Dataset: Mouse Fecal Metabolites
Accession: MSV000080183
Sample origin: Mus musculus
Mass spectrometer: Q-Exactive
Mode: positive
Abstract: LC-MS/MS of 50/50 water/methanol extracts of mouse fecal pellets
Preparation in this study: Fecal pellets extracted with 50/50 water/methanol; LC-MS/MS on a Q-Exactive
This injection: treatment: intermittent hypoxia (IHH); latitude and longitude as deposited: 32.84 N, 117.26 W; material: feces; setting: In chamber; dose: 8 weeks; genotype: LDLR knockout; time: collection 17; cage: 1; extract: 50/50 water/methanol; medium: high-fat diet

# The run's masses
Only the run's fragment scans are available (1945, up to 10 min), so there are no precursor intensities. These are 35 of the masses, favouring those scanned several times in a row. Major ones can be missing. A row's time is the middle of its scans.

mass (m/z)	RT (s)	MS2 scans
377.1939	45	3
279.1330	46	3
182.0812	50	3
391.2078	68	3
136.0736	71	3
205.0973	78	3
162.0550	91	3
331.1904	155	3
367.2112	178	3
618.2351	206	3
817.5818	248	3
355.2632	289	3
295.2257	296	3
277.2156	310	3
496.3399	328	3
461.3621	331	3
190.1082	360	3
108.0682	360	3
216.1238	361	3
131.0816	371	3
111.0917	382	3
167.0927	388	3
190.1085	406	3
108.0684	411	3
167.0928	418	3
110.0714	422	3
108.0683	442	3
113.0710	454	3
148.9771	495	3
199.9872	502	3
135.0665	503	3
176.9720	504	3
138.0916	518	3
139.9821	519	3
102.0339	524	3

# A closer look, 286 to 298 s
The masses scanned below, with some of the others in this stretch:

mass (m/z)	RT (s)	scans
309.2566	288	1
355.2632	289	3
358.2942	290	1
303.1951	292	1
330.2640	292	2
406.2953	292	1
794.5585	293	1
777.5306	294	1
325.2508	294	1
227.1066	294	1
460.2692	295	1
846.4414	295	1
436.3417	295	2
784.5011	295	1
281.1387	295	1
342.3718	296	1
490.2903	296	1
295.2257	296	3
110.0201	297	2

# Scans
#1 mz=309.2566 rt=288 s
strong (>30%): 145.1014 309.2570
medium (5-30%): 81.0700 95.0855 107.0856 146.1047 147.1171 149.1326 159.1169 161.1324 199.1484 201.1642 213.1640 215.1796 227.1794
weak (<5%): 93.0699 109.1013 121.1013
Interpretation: Tentative composition C23H33+. Possibly formed in the source.
Peak assignments:
  81.0700 C6H9+
  93.0699 C7H9+
  95.0855 C7H11+
  107.0856 C8H11+
  109.1013 C8H13+
  121.1013 C9H13+
  145.1014 C11H13+
  147.1171 C11H15+
  149.1326 C11H17+
  159.1169 C12H15+
  161.1324 C12H17+
  199.1484 C15H19+
  201.1642 C15H21+
  213.1640 C16H21+ loss of C7H12
  215.1796 C16H23+ loss of C7H10
  227.1794 C17H23+ loss of C6H10
  309.2570 C23H33+ precursor

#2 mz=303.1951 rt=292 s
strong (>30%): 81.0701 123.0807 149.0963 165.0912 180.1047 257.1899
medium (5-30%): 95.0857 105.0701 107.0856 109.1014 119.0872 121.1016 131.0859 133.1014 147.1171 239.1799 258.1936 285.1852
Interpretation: Ion C19H27O3+, likely [M+H]+ of C19H26O3; structure open.
Possible structures for C19H26O3 [M+H]+ (probability):
  CC12CCCC3(OC1=O)C2CCC12CC(=O)C(CCC13C)C2, p=13%
  CC12CCCC3(COC1=O)C1CCC4CC1(CCC23)CC4=O, p=11%
  not listed, p=76%
Peak assignments:
  81.0701 C6H9+
  95.0857 C7H11+
  105.0701 C8H9+
  107.0856 C8H11+
  109.1014 C8H13+
  121.1016 C9H13+
  123.0807 C8H11O+
  131.0859 C10H11+
  133.1014 C10H13+
  147.1171 C11H15+
  149.0963 C10H13O+
  165.0912 C10H13O2+
  239.1799 C18H23+ loss of CH2O2 + H2O
  257.1899 C18H25O+ loss of CH2O2
  285.1852 C19H25O2+ loss of H2O

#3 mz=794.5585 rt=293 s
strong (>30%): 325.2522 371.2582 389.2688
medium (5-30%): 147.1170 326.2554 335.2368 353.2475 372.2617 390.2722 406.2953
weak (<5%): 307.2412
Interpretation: Tentative composition C48H76NO8+. Another ion of the same compound would help confirm this.
Peak assignments:
  147.1170 C11H15+
  307.2412 C23H31+
  325.2522 C23H33O+
  335.2368 C24H31O+
  353.2475 C24H33O2+
  371.2582 C24H35O3+
  389.2688 C24H37O4+
  406.2953 C24H40NO4+

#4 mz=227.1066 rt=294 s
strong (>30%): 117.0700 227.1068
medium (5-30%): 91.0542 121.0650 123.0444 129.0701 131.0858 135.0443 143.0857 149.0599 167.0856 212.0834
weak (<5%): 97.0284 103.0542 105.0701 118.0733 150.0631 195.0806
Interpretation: Tentatively Pinosylvin methyl ether, COc1cc(O)cc(C=Cc2ccccc2)c1 (C15H14O2, [M+H]+). Likely class: Stilbenes.
Possible structures for C15H14O2 [M+H]+ (probability):
  Pinosylvin methyl ether, COc1cc(O)cc(C=Cc2ccccc2)c1, p=65%
  C=C1C(OC)=CC(=O)C1C=Cc1ccccc1, p=4%
  5-methoxy-2-[(E)-2-phenylethenyl]phenol, COc1ccc(C=Cc2ccccc2)c(O)c1, p=3%
  not listed, p=28%
Peak assignments:
  91.0542 C7H7+
  97.0284 C5H5O2+
  103.0542 C8H7+
  105.0701 C8H9+
  117.0700 C9H9+
  121.0650 C8H9O+
  123.0444 C7H7O2+
  129.0701 C10H9+ loss of C5H6O2
  131.0858 C10H11+ loss of C5H4O2
  135.0443 C8H7O2+ loss of C7H8
  143.0857 C11H11+ loss of C4H4O2
  149.0599 C9H9O2+ loss of C6H6
  167.0856 C13H11+ loss of C2H4O2
  195.0806 C14H11O+ loss of CH4O
  212.0834 C14H12O2+•
  227.1068 C15H15O2+ precursor

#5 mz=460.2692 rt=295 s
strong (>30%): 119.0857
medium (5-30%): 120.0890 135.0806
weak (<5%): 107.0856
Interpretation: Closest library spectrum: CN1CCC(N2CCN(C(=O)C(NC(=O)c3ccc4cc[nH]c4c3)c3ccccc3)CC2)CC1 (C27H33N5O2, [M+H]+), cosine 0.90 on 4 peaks; too weak to name it. Formula: undetermined. Low-mass fragments fit 119.0857 C9H11+.

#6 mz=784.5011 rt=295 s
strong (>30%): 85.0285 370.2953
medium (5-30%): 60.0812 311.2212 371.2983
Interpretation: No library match. Formula: undetermined. Low-mass fragments fit 85.0285 C4H5O2+, 60.0812 C3H10N+.

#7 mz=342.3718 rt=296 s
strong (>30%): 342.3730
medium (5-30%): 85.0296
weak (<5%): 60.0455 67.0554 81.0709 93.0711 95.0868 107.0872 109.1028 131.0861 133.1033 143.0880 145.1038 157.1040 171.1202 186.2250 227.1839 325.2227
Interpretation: Tentative composition C22H48NO+. The call may need more than this one scan.

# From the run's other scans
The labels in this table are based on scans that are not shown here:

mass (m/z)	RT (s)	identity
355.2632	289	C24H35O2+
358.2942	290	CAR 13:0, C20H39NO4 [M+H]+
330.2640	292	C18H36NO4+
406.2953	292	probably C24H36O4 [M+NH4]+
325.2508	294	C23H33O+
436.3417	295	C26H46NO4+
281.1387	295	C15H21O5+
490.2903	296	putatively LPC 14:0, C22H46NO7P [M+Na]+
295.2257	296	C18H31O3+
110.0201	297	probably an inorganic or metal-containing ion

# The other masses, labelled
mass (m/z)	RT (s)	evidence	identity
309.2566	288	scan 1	tentatively C23H33+
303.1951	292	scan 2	probably C19H26O3 [M+H]+
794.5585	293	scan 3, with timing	probably [2M+NH4]+ of the molecule that gives 406.2953 (C24H36O4)
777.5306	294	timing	probably [2M+H]+ of the molecule that gives 406.2953 (C24H36O4)
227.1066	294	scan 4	tentatively Pinosylvin methyl ether, C15H14O2 [M+H]+
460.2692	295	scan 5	unlabelled
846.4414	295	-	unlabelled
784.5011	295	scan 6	unlabelled
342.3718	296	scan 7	tentatively C22H48NO+

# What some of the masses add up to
- At 292 s, 3 masses probably come from one molecule, C24H36O4: 406.2953 [M+NH4]+, 777.5306 [2M+H]+ and 794.5585 [2M+NH4]+.